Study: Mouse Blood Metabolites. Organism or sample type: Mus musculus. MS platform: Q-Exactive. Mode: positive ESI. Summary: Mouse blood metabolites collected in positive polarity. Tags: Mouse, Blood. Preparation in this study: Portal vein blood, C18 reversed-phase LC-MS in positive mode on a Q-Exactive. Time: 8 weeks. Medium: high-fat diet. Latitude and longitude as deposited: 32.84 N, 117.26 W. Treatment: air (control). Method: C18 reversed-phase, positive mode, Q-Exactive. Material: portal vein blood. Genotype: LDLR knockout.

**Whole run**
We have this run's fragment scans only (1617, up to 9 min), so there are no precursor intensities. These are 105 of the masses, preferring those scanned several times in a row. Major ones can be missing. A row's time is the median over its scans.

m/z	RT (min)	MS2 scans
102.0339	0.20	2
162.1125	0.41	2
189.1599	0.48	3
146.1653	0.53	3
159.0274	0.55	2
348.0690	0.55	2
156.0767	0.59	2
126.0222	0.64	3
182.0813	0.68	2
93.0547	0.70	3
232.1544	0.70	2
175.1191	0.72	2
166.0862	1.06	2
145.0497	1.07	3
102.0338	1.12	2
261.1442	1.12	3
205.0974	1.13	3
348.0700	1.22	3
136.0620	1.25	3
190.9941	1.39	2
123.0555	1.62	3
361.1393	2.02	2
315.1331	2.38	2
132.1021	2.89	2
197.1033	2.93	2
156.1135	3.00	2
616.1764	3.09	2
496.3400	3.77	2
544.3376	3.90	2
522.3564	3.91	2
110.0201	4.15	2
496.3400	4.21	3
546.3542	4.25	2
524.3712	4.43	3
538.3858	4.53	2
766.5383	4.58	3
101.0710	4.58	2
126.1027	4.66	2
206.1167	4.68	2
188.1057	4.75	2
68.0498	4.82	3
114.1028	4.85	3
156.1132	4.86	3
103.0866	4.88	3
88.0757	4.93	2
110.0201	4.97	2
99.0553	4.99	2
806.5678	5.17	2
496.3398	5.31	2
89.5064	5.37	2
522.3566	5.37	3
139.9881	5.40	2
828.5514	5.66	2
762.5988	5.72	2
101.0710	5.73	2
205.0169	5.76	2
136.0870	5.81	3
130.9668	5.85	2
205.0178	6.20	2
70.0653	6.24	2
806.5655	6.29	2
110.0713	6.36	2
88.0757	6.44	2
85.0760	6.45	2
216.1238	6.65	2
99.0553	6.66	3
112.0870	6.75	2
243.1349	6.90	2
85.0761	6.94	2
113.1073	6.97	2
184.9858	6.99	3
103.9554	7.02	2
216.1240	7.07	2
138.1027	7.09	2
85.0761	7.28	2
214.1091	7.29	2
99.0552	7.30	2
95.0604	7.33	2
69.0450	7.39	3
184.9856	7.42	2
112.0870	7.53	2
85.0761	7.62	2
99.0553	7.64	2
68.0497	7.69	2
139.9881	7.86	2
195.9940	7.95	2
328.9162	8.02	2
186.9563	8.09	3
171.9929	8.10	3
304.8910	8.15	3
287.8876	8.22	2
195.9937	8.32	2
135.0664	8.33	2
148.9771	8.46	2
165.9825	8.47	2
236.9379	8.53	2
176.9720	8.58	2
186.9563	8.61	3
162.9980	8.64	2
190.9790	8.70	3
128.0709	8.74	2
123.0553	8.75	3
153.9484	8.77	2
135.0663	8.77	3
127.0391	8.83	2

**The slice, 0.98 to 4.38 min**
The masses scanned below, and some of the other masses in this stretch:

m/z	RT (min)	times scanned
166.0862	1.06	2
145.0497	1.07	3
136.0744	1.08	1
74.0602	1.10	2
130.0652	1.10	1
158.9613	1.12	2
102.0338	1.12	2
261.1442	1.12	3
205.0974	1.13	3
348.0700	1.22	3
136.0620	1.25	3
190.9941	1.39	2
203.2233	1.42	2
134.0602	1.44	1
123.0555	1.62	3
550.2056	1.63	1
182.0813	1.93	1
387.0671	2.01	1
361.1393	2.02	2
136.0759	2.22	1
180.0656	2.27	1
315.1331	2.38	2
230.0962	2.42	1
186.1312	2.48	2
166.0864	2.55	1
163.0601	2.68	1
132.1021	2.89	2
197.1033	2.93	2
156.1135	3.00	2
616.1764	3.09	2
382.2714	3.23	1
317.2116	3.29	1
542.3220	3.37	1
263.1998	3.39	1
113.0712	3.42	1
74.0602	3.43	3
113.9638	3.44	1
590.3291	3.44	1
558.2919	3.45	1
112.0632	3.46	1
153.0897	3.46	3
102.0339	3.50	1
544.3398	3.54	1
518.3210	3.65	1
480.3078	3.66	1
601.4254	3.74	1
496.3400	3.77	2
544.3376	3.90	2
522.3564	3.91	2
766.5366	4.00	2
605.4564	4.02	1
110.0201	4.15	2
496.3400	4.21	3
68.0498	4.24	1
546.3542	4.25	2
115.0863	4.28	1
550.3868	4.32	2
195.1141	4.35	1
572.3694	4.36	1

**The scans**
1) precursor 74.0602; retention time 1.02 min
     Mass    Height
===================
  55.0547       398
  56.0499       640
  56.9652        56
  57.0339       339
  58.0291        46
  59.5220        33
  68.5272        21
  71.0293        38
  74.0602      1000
C3H8NO+; most likely C3H7NO as [M+H]+. No structure assigned.
Annotated peaks:
  56.0499 C3H6N+ loss of H2O
  57.0339 C3H5O+ loss of NH3
  58.0291 C2H4NO+ loss of CH4
  74.0602 C3H8NO+ (precursor)
Ranked candidates for C3H7NO [M+H]+:
  Aminoacetone, CC(=O)CN 0.39
  Propanamide, CCC(N)=O 0.04
  3-Aminopropanal, NCCC=O 0.03
  other 0.54

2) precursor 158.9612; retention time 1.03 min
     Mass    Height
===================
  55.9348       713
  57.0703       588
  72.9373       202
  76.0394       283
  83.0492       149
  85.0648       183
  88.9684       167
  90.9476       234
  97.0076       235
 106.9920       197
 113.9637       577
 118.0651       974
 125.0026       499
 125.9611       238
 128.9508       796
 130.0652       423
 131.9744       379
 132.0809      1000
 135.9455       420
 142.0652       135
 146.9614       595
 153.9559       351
Likely iron adduct ion: FeC3H5NO3+.

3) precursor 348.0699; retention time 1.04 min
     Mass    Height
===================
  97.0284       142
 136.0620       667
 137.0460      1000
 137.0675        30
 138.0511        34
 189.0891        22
Likely adenosine 5'-monophosphate, Nc1ncnc2c1ncn2C1OC(COP(=O)(O)O)C(O)C1O (C10H14N5O7P, [M+H]+). Class: Purine nucleotides.
Annotated peaks:
  97.0284 C5H5O2+
  136.0620 C5H6N5+ protonated adenine
  137.0460 C5H5N4O+
Ranked candidates for C10H14N5O7P [M+H]+:
  adenosine 5'-monophosphate, Nc1ncnc2c1ncn2C1OC(COP(=O)(O)O)C(O)C1O 0.78
  3'-AMP, Nc1ncnc2c1ncn2C1OC(CO)C(OP(=O)(O)O)C1O 0.03
  other 0.19

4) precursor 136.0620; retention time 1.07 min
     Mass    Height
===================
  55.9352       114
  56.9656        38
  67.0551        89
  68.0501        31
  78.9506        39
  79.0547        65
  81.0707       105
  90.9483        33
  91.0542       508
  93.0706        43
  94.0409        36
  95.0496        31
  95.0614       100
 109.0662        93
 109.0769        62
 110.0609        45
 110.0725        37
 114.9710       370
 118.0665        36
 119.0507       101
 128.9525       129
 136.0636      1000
Ion formula probably C5H6N5+. The call may need more than this one scan.

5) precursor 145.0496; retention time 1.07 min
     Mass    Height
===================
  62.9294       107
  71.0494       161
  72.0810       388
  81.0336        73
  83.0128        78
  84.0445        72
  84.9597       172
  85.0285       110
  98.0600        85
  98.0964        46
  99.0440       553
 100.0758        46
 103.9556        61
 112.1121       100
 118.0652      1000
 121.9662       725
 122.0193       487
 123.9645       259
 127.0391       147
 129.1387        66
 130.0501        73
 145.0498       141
Composition C6H9O4+; not identified further. Some main peaks are unassigned, so the spectrum may be mixed.

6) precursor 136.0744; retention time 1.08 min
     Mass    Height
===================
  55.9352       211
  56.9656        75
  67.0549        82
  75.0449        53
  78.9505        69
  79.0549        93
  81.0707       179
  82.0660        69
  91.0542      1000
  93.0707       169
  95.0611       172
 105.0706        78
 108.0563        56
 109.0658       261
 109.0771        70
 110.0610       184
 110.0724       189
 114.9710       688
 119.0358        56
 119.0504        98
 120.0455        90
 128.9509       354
Ion formula probably C8H10NO+.
Annotated peaks:
  67.0549 C5H7+ loss of C3H3NO
  79.0549 C6H7+ loss of C2H3NO
  81.0707 C6H9+ loss of C2HNO
  82.0660 C5H8N+ loss of C3H2O
  91.0542 C7H7+ loss of CH3NO
  93.0707 C7H9+ loss of HNCO
  109.0658 C7H9O+ loss of HCN
  110.0610 C6H8NO+ loss of C2H2
  119.0504 C8H7O+ loss of NH3
  120.0455 C7H6NO+ loss of CH4

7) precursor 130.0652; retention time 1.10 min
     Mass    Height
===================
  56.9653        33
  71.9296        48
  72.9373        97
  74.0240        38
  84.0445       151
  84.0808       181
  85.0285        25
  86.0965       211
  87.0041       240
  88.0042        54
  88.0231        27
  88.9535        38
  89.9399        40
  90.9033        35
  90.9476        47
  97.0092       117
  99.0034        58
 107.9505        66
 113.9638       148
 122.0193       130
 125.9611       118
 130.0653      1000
Ion formula probably C9H8N+. The call may need more than this one scan. Some main peaks are unassigned, so the spectrum may be mixed.

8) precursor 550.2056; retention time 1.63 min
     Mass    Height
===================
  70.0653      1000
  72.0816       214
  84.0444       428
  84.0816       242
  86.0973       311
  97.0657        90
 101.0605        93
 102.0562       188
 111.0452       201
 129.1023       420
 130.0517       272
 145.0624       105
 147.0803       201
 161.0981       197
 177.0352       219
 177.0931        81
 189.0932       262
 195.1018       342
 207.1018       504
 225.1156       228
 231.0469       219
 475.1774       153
By mass alone: 111.0452 C6H7O2+, 101.0605 C5H9O2+, 97.0657 C6H9O+, 86.0973 C5H12N+, 84.0816 C5H10N+, 84.0444 C4H6NO+, 72.0816 C4H10N+, 70.0653 C4H8N+.

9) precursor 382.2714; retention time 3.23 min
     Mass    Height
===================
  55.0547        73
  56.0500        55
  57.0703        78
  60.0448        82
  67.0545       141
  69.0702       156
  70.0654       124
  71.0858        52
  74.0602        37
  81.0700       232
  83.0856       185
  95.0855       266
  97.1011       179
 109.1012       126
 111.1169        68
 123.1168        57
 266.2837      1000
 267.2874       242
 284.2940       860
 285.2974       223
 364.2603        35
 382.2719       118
Lipid SPBP 18:0;O2 (C18H40NO5P, [M+H]+); chains and positions are not fixed.
Annotated peaks:
  55.0547 C4H7+
  56.0500 C3H6N+
  57.0703 C4H9+
  60.0448 C2H6NO+
  67.0545 C5H7+
  69.0702 C5H9+
  70.0654 C4H8N+
  71.0858 C5H11+
  81.0700 C6H9+
  83.0856 C6H11+
  95.0855 C7H11+
  97.1011 C7H13+
  109.1012 C8H13+
  111.1169 C8H15+
  123.1168 C9H15+
  284.2940 C18H38NO+ loss of H3PO4
  382.2719 C18H41NO5P+ (precursor)

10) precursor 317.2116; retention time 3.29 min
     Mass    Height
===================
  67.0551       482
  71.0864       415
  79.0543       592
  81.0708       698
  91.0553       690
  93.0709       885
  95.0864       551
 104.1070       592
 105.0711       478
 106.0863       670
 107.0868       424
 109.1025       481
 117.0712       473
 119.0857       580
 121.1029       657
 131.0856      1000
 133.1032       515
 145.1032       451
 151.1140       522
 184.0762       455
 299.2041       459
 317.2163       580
By mass alone: 131.0856 C10H11+, 119.0857 C9H11+, 106.0863 C4H12NO2+, 105.0711 C8H9+, 104.1070 C5H14NO+, 95.0864 C7H11+, 93.0709 C7H9+, 91.0553 C7H7+, 81.0708 C6H9+, 79.0543 C6H7+, 71.0864 C5H11+, 67.0551 C5H7+.

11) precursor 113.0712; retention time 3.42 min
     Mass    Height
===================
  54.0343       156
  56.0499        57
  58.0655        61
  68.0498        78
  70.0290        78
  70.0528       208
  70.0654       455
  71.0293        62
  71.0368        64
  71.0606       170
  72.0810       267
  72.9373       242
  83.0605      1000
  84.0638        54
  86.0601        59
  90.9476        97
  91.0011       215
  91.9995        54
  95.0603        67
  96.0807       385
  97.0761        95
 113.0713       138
C5H9N2O+; most likely C5H8N2O as [M+H]+. No structure assigned.
Annotated peaks:
  54.0343 C3H4N+ loss of C2H5NO
  56.0499 C3H6N+ loss of C2H3NO
  58.0655 C3H8N+ loss of C2HNO
  68.0498 C4H6N+ loss of CH3NO
  70.0290 C3H4NO+ loss of C2H5N
  70.0654 C4H8N+ loss of HNCO
  71.0606 C3H7N2+ loss of C2H2O
  83.0605 C4H7N2+ loss of CH2O
  86.0601 C4H8NO+ loss of HCN
  95.0603 C5H7N2+ loss of H2O
  113.0713 C5H9N2O+ (precursor)

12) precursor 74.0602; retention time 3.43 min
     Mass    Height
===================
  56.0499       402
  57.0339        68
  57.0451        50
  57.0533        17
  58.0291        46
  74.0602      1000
C3H8NO+; most likely C3H7NO as [M+H]+. No structure assigned.
Annotated peaks:
  56.0499 C3H6N+ loss of H2O
  57.0339 C3H5O+ loss of NH3
  58.0291 C2H4NO+ loss of CH4
  74.0602 C3H8NO+ (precursor)
Ranked candidates for C3H7NO [M+H]+:
  Aminoacetone, CC(=O)CN 0.42
  Acetone oxime, CC(C)=NO 0.06
  N-Methylacetamide, CNC(C)=O 0.03
  3-Aminopropanal, NCCC=O 0.03
  other 0.46

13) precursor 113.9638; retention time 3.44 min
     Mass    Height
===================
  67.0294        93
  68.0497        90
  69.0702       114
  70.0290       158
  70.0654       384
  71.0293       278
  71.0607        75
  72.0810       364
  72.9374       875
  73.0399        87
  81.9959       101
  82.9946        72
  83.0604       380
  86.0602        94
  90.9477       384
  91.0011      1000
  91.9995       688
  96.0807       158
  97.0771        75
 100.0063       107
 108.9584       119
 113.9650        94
Not annotated.

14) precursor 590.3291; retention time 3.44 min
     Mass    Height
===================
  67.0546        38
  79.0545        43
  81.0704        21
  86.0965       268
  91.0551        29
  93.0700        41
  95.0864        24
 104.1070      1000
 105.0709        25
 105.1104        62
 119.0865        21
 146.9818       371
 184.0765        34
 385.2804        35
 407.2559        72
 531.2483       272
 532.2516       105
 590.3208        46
By mass alone: 104.1070 C5H14NO+, 86.0965 C5H12N+.

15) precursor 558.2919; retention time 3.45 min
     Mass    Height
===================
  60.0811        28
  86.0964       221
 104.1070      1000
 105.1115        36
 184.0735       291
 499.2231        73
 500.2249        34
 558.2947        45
Ion formula probably C26H50KNO7P+. This scan alone may not settle the call.
Annotated peaks:
  86.0964 C5H12N+
  104.1070 C5H14NO+
  499.2231 C23H41KO7P+ loss of C3H9N
  558.2947 C26H50KNO7P+ (precursor)

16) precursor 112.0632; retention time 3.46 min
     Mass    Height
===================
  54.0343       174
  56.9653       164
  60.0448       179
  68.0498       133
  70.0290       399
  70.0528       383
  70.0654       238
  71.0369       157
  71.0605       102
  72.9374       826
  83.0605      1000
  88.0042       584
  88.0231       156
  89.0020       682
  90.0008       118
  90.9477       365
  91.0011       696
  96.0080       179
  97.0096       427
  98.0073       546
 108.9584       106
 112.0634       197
Neutral losses: C2H2O to 70.0528. By mass alone: 83.0605 C4H7N2+, 71.0605 C3H7N2+, 70.0654 C4H8N+, 70.0290 C3H4NO+, 68.0498 C4H6N+, 54.0343 C3H4N+.

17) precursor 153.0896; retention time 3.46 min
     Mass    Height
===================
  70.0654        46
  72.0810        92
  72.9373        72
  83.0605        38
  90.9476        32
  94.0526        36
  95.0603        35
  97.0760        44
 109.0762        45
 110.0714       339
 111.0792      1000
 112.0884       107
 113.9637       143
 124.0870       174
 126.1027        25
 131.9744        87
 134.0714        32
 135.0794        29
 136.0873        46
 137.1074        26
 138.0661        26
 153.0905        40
Neutral losses: C2H2O to 111.0792. By mass alone: 72.0810 C4H10N+.

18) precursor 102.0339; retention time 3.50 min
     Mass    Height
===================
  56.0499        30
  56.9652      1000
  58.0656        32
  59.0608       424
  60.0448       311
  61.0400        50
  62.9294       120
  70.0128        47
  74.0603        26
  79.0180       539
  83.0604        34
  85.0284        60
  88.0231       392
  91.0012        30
Unassigned.

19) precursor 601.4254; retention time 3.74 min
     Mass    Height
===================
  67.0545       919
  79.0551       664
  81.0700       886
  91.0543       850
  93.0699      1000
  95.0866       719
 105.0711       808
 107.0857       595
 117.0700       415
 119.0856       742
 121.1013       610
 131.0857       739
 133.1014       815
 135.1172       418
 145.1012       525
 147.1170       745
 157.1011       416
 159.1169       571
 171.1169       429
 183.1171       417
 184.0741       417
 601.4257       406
By mass alone: 171.1169 C13H15+, 159.1169 C12H15+, 157.1011 C12H13+, 147.1170 C11H15+, 145.1012 C11H13+, 135.1172 C10H15+, 133.1014 C10H13+, 131.0857 C10H11+, 121.1013 C9H13+, 119.0856 C9H11+, 117.0700 C9H9+, 107.0857 C8H11+, 95.0866 C7H11+, 93.0699 C7H9+, 91.0543 C7H7+, 81.0700 C6H9+, 79.0551 C6H7+, 67.0545 C5H7+.

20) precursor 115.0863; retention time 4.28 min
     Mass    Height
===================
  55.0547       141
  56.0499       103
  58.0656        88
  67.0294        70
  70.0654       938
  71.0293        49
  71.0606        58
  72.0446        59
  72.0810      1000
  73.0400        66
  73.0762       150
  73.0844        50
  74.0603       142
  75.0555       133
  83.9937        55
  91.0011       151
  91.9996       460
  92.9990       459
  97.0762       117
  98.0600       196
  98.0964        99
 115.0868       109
C5H11N2O+; most likely C5H10N2O as [M+H]+. No structure assigned.
Annotated peaks:
  55.0547 C4H7+ loss of CH4N2O
  56.0499 C3H6N+ loss of C2H5NO
  58.0656 C3H8N+ loss of C2H3NO
  67.0294 C3H3N2+
  70.0654 C4H8N+ loss of CH3NO
  71.0606 C3H7N2+ loss of C2H4O
  72.0446 C3H6NO+ loss of C2H5N
  72.0810 C4H10N+ loss of HNCO
  73.0400 C2H5N2O+ loss of C3H6
  73.0762 C3H9N2+ loss of C2H2O
  74.0603 C3H8NO+ loss of C2H3N
  75.0555 C2H7N2O+ loss of C3H4
  97.0762 C5H9N2+ loss of H2O
  98.0600 C5H8NO+ loss of NH3
  115.0868 C5H11N2O+ (precursor)

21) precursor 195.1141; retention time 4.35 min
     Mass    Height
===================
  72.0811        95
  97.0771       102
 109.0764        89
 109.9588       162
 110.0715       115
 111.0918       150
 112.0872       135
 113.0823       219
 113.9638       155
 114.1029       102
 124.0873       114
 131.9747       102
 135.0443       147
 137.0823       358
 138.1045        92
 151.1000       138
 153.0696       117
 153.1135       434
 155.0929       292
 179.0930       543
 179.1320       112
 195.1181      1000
By mass alone: 111.0918 C6H11N2+, 109.0764 C6H9N2+, 97.0771 C5H9N2+, 72.0811 C4H10N+.

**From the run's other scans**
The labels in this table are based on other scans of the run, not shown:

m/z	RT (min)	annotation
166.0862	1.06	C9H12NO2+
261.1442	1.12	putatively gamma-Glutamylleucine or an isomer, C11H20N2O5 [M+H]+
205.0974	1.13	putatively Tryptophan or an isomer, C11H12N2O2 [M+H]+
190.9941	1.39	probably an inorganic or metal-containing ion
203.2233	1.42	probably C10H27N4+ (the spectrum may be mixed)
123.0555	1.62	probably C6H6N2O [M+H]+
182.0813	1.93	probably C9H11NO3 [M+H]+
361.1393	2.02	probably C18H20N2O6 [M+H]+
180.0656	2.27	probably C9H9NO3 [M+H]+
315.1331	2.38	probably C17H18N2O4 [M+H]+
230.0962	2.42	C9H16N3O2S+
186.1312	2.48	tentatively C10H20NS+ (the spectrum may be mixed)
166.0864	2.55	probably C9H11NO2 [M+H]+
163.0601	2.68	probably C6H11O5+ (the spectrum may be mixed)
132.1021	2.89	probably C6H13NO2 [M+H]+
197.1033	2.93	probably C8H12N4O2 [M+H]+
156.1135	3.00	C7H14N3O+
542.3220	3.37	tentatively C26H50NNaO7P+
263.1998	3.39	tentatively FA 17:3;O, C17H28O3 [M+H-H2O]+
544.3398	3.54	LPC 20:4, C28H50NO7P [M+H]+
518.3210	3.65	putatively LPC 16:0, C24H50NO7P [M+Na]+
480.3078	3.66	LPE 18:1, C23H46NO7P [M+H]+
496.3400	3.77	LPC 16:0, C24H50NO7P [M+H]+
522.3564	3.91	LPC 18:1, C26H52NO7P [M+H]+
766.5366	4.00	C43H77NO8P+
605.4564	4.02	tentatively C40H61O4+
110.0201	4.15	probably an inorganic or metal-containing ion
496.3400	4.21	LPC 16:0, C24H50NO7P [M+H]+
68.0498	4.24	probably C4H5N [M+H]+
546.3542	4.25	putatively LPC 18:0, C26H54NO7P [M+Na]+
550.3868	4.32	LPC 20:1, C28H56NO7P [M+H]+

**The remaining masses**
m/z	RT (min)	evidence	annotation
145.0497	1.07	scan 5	probably C6H9O4+ (the spectrum may be mixed)
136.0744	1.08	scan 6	tentatively C8H10NO+
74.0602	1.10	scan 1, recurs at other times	probably C3H7NO [M+H]+ (perhaps background, or a peak's tail)
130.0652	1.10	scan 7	tentatively C9H8N+ (the spectrum may be mixed)
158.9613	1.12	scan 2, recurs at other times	probably an iron adduct ion (perhaps background, or a peak's tail)
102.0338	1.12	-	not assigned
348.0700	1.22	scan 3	likely adenosine 5'-monophosphate, C10H14N5O7P [M+H]+
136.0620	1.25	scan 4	tentatively C5H6N5+
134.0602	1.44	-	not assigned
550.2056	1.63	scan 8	not assigned
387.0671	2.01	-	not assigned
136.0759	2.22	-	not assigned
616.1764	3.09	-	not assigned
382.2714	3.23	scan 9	SPBP 18:0;O2, C18H40NO5P [M+H]+
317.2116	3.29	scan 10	not assigned
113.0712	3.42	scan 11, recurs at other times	probably C5H8N2O [M+H]+ (perhaps background, or a peak's tail)
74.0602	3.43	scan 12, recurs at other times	probably C3H7NO [M+H]+ (perhaps background, or a peak's tail)
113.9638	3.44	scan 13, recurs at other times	not assigned (perhaps background, or a peak's tail)
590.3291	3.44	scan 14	not assigned
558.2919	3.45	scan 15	tentatively C26H50KNO7P+
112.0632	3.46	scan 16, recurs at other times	not assigned (perhaps background, or a peak's tail)
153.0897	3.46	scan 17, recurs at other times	not assigned (perhaps background, or a peak's tail)
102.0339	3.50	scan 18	not assigned
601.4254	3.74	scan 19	not assigned
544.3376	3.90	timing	probably [M+Na]+ of the molecule that gives 522.3564 (LPC 18:1)
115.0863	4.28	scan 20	probably C5H10N2O [M+H]+
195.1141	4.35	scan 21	not assigned
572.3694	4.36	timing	probably [M+Na]+ of the molecule that gives 550.3868 (LPC 20:1)

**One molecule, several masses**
- At 3.91 min, 2 masses probably come from one molecule, LPC 18:1 (C26H52NO7P): 522.3564 [M+H]+ and 544.3376 [M+Na]+.
- At 4.32 min, 2 masses probably come from one molecule, LPC 20:1 (C28H56NO7P): 550.3868 [M+H]+ and 572.3694 [M+Na]+.